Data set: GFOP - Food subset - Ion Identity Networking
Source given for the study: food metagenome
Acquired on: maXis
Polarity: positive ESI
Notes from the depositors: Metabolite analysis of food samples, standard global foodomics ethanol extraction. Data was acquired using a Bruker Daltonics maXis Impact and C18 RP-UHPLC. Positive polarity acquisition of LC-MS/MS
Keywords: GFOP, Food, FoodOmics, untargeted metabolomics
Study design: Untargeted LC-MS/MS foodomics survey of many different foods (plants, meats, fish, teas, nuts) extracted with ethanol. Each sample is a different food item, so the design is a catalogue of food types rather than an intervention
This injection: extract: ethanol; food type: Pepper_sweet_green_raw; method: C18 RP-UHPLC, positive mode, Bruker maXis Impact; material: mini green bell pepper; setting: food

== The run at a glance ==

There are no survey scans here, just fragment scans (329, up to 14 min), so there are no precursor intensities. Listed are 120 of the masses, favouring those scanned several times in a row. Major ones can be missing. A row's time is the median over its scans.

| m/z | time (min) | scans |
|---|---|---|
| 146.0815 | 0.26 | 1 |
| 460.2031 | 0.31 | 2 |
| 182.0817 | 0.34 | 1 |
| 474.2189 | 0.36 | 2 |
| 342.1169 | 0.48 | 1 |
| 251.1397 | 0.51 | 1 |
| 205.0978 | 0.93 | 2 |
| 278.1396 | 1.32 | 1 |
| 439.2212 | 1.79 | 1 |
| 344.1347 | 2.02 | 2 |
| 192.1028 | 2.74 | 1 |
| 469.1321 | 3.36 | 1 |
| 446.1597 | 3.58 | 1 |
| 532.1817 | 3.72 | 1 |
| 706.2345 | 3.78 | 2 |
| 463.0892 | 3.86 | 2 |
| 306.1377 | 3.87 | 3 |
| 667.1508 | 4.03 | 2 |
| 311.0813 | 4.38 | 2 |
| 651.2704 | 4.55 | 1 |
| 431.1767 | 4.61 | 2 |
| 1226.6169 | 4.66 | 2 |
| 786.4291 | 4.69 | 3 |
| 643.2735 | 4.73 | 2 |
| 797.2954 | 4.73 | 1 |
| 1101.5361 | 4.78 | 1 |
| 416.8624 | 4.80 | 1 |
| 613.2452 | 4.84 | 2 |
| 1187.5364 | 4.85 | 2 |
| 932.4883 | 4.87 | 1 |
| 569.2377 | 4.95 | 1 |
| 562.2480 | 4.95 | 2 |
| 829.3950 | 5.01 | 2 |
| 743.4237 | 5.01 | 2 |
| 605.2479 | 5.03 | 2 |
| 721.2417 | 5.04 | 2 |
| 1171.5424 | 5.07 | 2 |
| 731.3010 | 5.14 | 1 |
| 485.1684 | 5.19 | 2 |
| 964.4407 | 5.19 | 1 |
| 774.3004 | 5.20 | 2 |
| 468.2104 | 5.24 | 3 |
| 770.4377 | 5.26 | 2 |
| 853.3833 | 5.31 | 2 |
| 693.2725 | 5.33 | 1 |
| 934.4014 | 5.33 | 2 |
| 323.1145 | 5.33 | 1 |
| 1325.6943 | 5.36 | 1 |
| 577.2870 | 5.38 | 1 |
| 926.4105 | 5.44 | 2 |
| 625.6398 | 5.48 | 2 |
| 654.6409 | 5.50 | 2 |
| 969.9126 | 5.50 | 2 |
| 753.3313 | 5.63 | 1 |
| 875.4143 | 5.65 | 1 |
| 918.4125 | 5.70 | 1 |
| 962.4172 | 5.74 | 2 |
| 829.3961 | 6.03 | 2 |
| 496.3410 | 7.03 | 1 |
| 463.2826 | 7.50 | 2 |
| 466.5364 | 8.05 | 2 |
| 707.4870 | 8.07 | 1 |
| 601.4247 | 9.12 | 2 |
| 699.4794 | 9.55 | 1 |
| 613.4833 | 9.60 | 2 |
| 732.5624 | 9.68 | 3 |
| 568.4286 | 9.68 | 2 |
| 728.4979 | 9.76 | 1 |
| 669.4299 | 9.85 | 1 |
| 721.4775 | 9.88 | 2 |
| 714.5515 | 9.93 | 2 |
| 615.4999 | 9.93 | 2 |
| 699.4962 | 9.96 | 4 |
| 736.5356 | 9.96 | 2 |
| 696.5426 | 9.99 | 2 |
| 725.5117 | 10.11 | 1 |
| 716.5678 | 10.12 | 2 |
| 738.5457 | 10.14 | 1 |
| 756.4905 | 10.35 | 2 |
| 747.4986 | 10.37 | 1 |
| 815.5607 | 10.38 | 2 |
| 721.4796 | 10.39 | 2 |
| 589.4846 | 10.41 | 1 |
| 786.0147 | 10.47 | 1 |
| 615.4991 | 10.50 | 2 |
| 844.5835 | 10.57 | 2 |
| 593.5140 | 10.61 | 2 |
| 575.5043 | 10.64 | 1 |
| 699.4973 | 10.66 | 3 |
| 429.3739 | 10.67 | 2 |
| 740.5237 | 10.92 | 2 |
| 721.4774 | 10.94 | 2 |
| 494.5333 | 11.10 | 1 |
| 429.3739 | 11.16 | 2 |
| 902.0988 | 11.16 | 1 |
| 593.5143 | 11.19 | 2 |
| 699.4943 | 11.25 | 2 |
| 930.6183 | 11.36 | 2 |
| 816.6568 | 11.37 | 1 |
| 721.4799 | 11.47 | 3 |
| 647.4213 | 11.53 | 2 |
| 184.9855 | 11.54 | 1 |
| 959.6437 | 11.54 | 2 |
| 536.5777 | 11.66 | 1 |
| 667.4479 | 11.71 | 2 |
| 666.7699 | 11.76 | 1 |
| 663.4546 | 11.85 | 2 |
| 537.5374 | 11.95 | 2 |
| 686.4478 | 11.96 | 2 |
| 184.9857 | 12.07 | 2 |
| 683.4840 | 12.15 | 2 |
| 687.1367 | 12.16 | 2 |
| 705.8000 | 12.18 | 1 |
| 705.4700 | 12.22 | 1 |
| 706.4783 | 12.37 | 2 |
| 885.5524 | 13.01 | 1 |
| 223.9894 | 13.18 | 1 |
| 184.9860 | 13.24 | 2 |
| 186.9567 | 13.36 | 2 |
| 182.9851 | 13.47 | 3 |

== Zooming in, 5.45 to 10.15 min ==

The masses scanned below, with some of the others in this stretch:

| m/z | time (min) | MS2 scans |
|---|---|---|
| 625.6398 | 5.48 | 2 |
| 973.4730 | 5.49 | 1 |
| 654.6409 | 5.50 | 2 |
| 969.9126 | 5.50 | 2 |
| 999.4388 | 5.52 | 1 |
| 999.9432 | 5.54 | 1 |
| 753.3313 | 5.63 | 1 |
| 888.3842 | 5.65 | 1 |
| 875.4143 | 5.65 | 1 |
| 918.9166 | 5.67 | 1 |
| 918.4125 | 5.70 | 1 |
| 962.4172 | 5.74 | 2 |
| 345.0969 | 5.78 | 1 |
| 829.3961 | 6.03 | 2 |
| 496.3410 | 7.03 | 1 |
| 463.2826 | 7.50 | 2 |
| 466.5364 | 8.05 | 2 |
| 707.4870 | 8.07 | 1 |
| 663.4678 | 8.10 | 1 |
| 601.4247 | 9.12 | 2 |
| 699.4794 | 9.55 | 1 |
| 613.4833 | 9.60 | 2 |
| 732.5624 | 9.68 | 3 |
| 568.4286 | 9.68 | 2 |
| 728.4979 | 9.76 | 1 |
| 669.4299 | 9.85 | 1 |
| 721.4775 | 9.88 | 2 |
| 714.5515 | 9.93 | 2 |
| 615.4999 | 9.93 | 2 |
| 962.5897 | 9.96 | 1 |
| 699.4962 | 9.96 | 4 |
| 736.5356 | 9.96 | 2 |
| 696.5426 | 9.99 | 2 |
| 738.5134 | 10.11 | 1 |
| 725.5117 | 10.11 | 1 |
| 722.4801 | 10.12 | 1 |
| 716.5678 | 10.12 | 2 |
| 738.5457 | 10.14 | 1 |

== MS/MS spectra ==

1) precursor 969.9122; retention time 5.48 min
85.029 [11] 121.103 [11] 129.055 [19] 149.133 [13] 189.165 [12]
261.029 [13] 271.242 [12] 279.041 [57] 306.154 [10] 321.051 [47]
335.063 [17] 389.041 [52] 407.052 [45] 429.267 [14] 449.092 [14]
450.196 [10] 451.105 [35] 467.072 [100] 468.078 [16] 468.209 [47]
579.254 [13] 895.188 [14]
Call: Small ions: 149.133 C11H17+, 129.055 C6H9O3+, 85.029 C4H5O2+.

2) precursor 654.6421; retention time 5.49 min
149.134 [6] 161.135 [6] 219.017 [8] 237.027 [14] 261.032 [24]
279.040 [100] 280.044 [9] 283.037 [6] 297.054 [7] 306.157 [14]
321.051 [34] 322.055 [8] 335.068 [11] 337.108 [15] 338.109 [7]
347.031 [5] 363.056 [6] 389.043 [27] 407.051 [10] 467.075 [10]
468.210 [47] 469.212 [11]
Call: Small ions: 149.134 C11H17+.

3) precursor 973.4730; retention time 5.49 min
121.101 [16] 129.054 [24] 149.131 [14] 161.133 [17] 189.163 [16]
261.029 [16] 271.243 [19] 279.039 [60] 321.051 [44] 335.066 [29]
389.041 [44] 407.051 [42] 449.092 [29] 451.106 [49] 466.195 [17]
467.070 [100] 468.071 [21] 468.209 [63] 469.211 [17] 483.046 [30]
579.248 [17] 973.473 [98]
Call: Small ions: 161.133 C12H17+, 121.101 C9H13+.

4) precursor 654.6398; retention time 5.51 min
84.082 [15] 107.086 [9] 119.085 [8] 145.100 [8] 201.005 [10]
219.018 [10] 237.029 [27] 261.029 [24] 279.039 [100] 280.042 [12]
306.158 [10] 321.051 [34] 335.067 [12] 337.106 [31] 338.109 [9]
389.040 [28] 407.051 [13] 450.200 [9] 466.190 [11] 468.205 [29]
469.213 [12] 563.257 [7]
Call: Small ions: 145.100 C11H13+, 107.086 C8H11+, 84.082 C5H10N+.

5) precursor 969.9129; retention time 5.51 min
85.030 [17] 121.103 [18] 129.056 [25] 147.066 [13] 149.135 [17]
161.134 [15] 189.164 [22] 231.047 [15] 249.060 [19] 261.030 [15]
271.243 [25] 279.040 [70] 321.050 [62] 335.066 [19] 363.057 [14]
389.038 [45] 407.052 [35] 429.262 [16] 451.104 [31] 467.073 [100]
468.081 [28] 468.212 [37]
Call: No annotation.

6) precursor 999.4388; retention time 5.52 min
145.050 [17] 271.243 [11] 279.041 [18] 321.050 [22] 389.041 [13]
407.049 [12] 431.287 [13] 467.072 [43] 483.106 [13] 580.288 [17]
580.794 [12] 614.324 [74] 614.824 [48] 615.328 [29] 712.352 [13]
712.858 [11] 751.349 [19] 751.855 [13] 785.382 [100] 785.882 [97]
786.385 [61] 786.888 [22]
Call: Not annotated.

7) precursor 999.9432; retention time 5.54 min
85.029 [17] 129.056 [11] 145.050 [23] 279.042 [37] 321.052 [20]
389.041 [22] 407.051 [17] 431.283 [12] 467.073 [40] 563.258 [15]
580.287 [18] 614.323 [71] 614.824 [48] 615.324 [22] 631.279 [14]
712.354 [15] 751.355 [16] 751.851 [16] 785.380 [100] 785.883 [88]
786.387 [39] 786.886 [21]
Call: Small ions: 129.056 C6H9O3+, 85.029 C4H5O2+.

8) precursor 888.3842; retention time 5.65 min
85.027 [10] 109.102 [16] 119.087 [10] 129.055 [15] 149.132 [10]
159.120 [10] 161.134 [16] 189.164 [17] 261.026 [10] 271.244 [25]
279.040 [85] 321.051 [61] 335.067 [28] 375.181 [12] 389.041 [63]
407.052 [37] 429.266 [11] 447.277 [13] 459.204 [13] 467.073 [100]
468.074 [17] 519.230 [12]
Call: Small ions: 149.132 C11H17+, 109.102 C8H13+.

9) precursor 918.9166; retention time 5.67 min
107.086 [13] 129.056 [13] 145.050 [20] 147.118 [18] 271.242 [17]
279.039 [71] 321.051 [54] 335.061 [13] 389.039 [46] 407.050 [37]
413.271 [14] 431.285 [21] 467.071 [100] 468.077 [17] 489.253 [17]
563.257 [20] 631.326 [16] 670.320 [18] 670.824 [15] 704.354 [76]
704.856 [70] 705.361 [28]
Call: Small ions: 107.086 C8H11+.

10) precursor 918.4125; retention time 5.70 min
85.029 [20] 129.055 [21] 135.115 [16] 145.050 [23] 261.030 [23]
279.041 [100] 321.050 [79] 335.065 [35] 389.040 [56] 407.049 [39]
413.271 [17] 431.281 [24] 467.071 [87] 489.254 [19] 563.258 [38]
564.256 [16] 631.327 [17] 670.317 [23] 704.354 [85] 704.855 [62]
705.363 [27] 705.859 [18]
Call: Small ions: 129.055 C6H9O3+, 85.029 C4H5O2+.

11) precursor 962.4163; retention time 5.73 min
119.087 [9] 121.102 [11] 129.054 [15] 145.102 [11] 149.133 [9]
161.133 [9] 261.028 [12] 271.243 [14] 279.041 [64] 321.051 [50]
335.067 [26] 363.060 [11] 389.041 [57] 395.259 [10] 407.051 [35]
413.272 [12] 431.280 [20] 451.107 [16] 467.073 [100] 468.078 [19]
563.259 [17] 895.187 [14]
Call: Small ions: 161.133 C12H17+, 149.133 C11H17+, 145.102 C11H13+, 119.087 C9H11+.

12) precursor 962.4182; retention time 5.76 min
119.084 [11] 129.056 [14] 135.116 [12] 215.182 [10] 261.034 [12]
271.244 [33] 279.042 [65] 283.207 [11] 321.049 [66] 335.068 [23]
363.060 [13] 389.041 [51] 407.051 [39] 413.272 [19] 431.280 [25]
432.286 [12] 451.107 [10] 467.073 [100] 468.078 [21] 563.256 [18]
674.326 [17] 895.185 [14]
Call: Small ions: 135.116 C10H15+.

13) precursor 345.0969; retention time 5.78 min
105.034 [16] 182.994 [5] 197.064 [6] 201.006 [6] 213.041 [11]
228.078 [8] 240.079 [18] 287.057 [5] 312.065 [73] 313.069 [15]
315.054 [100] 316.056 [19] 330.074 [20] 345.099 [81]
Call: Tentative composition C18H17O7+. The call may need more than this one scan.

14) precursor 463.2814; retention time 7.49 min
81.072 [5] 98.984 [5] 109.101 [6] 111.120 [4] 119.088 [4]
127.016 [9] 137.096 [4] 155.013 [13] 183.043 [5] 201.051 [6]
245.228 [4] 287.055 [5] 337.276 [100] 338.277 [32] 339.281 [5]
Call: [M+H]+ of C23H43O7P; a weak lead is CCCCCC=CCC=CCCCCCCCC(=O)OCC(O)COP(=O)(O)OCC or something close to it.
Peak formulas, by exact mass:
  98.984 H4O4P+
  109.101 C8H13+
  127.016 C2H8O4P+
  137.096 C9H13O+
  183.043 C12H7O2+
  337.276 C21H37O3+
Chance of each structure for C23H43O7P [M+H]+:
  CCCCCC=CCC=CCCCCCCCC(=O)OCC(O)COP(=O)(O)OCC: 0.41
  CCCCCC=CCC=CCCCCCCCC(=O)OC(CO)COP(=O)(O)OCC (in silico): 0.05
  other: 0.54

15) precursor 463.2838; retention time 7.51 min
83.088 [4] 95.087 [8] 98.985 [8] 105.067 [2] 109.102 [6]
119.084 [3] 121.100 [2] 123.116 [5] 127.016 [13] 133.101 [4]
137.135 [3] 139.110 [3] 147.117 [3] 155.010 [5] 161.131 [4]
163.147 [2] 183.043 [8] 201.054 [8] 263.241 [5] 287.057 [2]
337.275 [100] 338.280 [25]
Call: [M+H]+ of C23H43O7P; a weak lead is CCCCCC=CCC=CCCCCCCCC(=O)OCC(O)COP(=O)(O)OCC or something close to it.
Peak formulas, by exact mass:
  98.985 H4O4P+
  109.102 C8H13+
  127.016 C2H8O4P+
  155.010 C3H8O5P+
  183.043 C5H12O5P+
  201.054 C12H9O3+
  337.275 C21H37O3+
Chance of each structure for C23H43O7P [M+H]+:
  CCCCCC=CCC=CCCCCCCCC(=O)OCC(O)COP(=O)(O)OCC: 0.41
  CCCCCC=CCC=CCCCCCCCC(=O)OC(CO)COP(=O)(O)OCC (in silico): 0.05
  other: 0.54

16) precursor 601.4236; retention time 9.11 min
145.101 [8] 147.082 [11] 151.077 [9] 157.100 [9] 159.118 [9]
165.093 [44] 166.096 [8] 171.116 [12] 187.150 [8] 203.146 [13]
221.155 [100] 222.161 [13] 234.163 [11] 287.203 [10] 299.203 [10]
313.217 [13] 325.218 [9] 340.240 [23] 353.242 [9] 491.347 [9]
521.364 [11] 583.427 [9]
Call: Tentative composition C40H57O4+.
Peak formulas, by exact mass:
  145.101 C11H13+
  159.118 C12H15+
  171.116 C13H15+
  221.155 C14H21O2+
  234.163 C15H22O2+•
  313.217 C21H29O2+
  325.218 C22H29O2+
  340.240 C23H32O2+•
  521.364 C34H49O4+ loss of C6H8

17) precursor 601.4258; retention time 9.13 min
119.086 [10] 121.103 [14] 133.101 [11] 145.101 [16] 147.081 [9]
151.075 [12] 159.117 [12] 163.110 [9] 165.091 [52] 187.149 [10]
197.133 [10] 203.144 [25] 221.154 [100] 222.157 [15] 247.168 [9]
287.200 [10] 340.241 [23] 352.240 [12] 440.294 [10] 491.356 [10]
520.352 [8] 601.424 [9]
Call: Tentative composition C40H57O4+.
Peak formulas, by exact mass:
  119.086 C9H11+
  133.101 C10H13+
  145.101 C11H13+
  147.081 C10H11O+
  151.075 C9H11O2+
  159.117 C12H15+
  165.091 C10H13O2+
  187.149 C14H19+
  197.133 C15H17+
  203.144 C14H19O+
  221.154 C14H21O2+
  287.200 C19H27O2+
  340.241 C23H32O2+•
  352.240 C24H32O2+•
  601.424 precursor

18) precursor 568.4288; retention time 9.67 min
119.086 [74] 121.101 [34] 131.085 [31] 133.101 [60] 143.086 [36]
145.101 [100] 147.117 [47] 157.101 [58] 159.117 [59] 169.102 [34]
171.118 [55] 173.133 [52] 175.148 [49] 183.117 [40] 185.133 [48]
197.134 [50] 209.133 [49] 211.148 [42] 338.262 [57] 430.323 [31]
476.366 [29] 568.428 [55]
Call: Formula candidates: C36H59NO2P+ 0.09. Small ions: 173.133 C13H17+, 171.118 C13H15+, 169.102 C13H13+, 159.117 C12H15+, 157.101 C12H13+, 147.117 C11H15+, 145.101 C11H13+, 143.086 C11H11+, 133.101 C10H13+, 131.085 C10H11+, 121.101 C9H13+, 119.086 C9H11+.

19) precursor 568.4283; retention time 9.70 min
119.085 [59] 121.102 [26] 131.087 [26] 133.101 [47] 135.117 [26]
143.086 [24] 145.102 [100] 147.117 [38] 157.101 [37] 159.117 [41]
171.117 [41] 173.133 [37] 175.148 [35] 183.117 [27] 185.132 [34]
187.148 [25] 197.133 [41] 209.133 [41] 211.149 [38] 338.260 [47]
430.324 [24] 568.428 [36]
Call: Formula candidates: C36H59NO2P+ 0.10. Small ions: 173.133 C13H17+, 171.117 C13H15+, 159.117 C12H15+, 157.101 C12H13+, 147.117 C11H15+, 145.102 C11H13+, 143.086 C11H11+, 135.117 C10H15+, 133.101 C10H13+, 121.102 C9H13+, 119.085 C9H11+.

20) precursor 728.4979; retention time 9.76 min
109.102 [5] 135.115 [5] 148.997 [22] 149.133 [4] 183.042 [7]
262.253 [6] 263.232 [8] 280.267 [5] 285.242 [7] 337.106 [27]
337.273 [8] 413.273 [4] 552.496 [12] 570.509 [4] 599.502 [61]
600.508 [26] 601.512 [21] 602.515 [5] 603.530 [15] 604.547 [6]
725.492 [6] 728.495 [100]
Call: Small ions: 149.133 C11H17+, 109.102 C8H13+.

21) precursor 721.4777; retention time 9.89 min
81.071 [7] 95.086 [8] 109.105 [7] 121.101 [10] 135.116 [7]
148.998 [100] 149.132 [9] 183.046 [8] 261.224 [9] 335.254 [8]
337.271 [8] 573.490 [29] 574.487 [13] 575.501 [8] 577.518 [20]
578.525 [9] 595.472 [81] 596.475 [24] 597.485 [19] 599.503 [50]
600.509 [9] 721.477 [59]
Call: Likely CCC=CCC=CCC=CCCCCCCCC(=O)OC(COC(=O)CCCCCCCCCCCCCCC)COP(=O)(O)OCC or a close isomer (C39H71O8P, [M+Na]+). Class: Glycerophospholipids.
Peak formulas, by exact mass:
  95.086 C7H11+
  121.101 C9H13+
  148.998 C2H7NaO4P+
  149.132 C11H17+
  335.254 C19H36NaO3+
  337.271 C19H38NaO3+
  573.490 C37H65O4+
  597.485 C37H66NaO4+
  599.503 C37H68NaO4+
  721.477 precursor
Chance of each structure for C39H71O8P [M+Na]+:
  CCC=CCC=CCC=CCCCCCCCC(=O)OC(COC(=O)CCCCCCCCCCCCCCC)COP(=O)(O)OCC: 0.21
  CCCC=CCC=CCCCCCCCC(=O)OC(COC(=O)CCCCCCCC=CCCCCCCCC)COP(=O)(O)OCC: 0.04
  CCC=CCC=CCC=CCCCCCCCCCC(=O)OC(COC(=O)CCCCCCCCCCCCC)COP(=O)(O)OCC: 0.03
  other: 0.72

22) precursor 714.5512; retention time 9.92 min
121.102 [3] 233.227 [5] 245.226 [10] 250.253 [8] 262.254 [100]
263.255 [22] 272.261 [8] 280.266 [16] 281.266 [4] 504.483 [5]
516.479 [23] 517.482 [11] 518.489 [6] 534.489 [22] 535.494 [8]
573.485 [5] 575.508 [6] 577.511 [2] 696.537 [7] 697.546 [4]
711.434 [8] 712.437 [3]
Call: A weak lead: HexCer 34:2;O3, C40H75NO9, [M+H]+.
Peak formulas, by exact mass:
  233.227 C17H29+
  245.226 C18H29+
  250.253 C17H32N+
  262.254 C18H32N+
  516.479 C34H62NO2+
  534.489 C34H64NO3+

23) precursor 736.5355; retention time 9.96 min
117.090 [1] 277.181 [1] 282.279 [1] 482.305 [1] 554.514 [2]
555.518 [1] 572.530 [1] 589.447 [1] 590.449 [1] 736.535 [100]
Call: Elutes with scan 22, and the two masses fit one molecule, C40H75NO9, as [M+H]+ there and [M+Na]+ here. A weak lead: HexCer 34:2;O3, C40H75NO9, [M+Na]+. Another ion of the same compound would help confirm this.
Peak formulas, by exact mass:
  117.090 C6H13O2+
  277.181 C17H25O3+
  282.279 C18H36NO+
  554.514 C34H68NO4+
  736.535 precursor

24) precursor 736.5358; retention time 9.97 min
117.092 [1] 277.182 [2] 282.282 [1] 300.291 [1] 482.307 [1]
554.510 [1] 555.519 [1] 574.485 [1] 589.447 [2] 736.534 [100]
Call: Appears at about the same time as scan 22, and together they fit one molecule, C40H75NO9, as [M+H]+ there and [M+Na]+ here. A weak lead: HexCer 34:2;O3, C40H75NO9, [M+Na]+. Another ion of the same compound would help confirm this.
Peak formulas, by exact mass:
  117.092 C6H13O2+
  277.182 C20H23N+•
  300.291 C18H38NO2+
  482.307 C24H45NNaO7+
  554.510 C38H66O2+•
  574.485 C36H64NO4+
  736.534 precursor

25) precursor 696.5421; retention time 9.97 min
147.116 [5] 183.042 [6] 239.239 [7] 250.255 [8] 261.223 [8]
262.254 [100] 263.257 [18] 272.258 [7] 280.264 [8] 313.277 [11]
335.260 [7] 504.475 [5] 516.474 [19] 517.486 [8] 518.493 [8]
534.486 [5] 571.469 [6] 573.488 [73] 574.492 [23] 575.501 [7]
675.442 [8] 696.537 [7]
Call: Appears at about the same time as scan 22, and together they fit one molecule, C40H75NO9, as [M+H]+ there and [M+H-H2O]+ here. That would make the ion C40H74NO8+.
Peak formulas, by exact mass:
  261.223 C18H29O+
  262.254 C18H32N+
  272.258 C16H34NO2+
  280.264 C18H34NO+
  313.277 C22H35N+•
  335.260 C21H35O3+
  518.493 C34H64NO2+
  534.486 C34H64NO3+
  573.488 C37H65O4+
  575.501 C37H67O4+
  696.537 precursor

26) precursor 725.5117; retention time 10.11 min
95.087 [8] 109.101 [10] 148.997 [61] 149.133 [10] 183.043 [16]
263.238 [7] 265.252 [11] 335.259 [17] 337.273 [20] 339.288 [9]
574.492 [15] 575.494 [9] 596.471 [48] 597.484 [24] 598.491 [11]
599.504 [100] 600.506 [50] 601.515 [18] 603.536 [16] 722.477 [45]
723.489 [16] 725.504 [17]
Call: [M+H]+ of C41H73O8P; a weak lead is CCCCCC=CCC=CCCCCCCCC(=O)OCC(COP(=O)(O)OCC)OC(=O)CCCCCCCC=CCC=CCCCCC or something close to it.
Peak formulas, by exact mass:
  109.101 C8H13+
  149.133 C11H17+
  183.043 C12H7O2+
  263.238 C18H31O+
  265.252 C18H33O+
  335.259 C21H35O3+
  337.273 C21H37O3+
  339.288 C21H39O3+
  599.504 C39H67O4+
  603.536 C39H71O4+
  725.504 precursor

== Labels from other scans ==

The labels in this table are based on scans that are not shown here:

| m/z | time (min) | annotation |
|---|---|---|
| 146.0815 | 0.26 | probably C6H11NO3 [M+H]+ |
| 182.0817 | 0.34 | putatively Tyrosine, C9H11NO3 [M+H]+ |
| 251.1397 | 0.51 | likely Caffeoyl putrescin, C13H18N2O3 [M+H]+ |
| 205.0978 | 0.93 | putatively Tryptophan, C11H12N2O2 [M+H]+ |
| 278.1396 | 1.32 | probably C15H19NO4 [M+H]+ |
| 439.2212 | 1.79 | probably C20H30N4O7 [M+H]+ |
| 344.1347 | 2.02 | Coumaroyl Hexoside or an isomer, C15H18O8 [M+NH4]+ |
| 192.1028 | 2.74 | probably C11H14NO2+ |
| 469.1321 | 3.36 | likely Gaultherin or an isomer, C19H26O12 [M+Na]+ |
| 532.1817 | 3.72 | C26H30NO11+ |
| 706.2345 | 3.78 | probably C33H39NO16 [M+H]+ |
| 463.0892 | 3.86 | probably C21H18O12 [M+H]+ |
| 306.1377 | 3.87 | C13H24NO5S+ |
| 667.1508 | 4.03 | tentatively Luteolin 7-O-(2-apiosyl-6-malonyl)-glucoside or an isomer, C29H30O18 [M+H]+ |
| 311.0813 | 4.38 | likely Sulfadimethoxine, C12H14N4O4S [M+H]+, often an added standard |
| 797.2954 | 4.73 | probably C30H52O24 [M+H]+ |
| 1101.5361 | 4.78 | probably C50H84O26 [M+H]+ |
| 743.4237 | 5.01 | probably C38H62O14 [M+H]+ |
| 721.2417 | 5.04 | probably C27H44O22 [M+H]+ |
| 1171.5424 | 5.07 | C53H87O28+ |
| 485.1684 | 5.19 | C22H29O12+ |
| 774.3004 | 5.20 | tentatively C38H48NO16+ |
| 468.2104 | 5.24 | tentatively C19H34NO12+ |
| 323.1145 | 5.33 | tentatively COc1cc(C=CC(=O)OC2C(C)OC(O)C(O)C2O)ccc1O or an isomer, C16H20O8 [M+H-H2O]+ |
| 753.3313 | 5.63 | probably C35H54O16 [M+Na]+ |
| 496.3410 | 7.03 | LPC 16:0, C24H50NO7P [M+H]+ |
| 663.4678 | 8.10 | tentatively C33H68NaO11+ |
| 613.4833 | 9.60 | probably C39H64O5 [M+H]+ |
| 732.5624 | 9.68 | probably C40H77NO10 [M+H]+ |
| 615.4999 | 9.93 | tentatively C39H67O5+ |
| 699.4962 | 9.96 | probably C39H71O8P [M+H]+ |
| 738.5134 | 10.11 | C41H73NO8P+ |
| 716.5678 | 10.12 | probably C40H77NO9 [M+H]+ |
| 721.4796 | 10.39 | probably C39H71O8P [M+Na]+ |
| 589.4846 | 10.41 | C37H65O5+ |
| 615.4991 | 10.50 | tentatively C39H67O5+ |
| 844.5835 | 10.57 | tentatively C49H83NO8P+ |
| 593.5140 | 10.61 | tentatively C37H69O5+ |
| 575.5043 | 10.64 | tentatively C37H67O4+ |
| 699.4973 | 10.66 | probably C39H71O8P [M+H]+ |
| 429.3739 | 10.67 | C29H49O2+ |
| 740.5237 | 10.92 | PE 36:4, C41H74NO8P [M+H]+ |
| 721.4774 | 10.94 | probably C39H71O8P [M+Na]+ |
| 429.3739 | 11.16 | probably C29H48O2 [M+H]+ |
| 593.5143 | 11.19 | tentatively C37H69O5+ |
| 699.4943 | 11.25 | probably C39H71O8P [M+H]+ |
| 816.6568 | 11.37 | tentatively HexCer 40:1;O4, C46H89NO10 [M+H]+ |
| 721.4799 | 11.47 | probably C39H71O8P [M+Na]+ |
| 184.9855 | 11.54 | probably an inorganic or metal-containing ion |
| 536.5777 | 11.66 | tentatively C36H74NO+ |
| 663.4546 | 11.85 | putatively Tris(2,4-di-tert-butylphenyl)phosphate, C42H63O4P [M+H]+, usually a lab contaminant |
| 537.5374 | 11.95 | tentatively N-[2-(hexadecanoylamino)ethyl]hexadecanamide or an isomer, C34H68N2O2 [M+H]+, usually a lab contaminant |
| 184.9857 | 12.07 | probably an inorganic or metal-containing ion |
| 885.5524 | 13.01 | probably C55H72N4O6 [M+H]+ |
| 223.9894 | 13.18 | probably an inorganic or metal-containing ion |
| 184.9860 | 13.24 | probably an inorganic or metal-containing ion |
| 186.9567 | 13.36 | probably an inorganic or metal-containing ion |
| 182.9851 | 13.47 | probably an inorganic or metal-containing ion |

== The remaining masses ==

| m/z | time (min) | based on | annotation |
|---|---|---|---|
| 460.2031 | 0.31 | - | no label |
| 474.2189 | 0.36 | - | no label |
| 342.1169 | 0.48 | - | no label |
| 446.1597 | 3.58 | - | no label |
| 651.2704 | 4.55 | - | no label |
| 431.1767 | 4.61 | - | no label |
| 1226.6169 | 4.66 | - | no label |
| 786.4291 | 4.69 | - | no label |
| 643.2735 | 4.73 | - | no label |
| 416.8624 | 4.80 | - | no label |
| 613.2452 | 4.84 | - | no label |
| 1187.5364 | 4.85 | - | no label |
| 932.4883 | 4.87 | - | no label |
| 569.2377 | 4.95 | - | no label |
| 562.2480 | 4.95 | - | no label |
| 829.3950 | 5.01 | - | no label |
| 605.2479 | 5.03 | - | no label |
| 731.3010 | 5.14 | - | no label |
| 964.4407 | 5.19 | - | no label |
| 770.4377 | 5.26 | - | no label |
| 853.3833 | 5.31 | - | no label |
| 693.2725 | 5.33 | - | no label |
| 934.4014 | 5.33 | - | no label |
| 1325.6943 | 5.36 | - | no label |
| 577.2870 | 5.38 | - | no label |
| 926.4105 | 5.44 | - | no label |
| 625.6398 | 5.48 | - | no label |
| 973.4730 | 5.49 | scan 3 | no label |
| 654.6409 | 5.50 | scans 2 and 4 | no label |
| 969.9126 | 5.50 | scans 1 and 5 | no label |
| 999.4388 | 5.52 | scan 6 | no label |
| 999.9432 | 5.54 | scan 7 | no label |
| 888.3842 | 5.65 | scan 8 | no label |
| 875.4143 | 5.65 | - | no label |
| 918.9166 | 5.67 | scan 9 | no label |
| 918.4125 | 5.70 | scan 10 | no label |
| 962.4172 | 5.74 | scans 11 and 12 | no label |
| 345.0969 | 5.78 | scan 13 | tentatively C18H17O7+ |
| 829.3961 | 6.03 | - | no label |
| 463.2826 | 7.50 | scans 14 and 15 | tentatively CCCCCC=CCC=CCCCCCCCC(=O)OCC(O)COP(=O)(O)OCC or an isomer, C23H43O7P [M+H]+ |
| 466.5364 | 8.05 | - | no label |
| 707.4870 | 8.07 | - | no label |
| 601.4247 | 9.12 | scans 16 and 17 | tentatively C40H57O4+ |
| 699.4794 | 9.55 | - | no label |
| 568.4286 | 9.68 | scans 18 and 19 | no label |
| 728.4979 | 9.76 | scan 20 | no label |
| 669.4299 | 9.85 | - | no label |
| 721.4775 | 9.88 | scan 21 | likely CCC=CCC=CCC=CCCCCCCCC(=O)OC(COC(=O)CCCCCCCCCCCCCCC)COP(=O)(O)OCC or an isomer, C39H71O8P [M+Na]+ |
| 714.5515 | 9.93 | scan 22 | tentatively HexCer 34:2;O3, C40H75NO9 [M+H]+ |
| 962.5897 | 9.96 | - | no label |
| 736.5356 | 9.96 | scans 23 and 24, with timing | probably [M+Na]+ of the molecule that gives 714.5515 (tentatively HexCer 34:2;O3) |
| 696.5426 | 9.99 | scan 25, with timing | probably [M+H-H2O]+ of the molecule that gives 714.5515 (tentatively HexCer 34:2;O3) |
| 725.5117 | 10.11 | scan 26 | tentatively CCCCCC=CCC=CCCCCCCCC(=O)OCC(COP(=O)(O)OCC)OC(=O)CCCCCCCC=CCC=CCCCCC or an isomer, C41H73O8P [M+H]+ |
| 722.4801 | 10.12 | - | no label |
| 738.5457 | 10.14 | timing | probably [M+Na]+ of the molecule that gives 716.5678 (C40H77NO9) |
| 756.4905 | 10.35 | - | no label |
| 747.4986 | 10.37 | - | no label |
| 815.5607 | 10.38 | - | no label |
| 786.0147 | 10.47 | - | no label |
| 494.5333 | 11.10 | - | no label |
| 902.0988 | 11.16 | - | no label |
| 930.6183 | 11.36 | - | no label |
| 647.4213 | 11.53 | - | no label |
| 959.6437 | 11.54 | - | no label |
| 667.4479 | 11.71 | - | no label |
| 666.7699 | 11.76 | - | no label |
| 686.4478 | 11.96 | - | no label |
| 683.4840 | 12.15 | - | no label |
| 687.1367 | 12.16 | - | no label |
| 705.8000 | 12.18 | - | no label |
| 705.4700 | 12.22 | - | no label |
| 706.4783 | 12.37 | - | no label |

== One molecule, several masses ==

- At 9.93 min, 3 masses probably come from one molecule, tentatively HexCer 34:2;O3 (C40H75NO9): 714.5515 [M+H]+, 736.5356 [M+Na]+ and 696.5426 [M+H-H2O]+.
- At 10.12 min, 2 masses probably come from one molecule, C40H77NO9: 716.5678 [M+H]+ and 738.5457 [M+Na]+.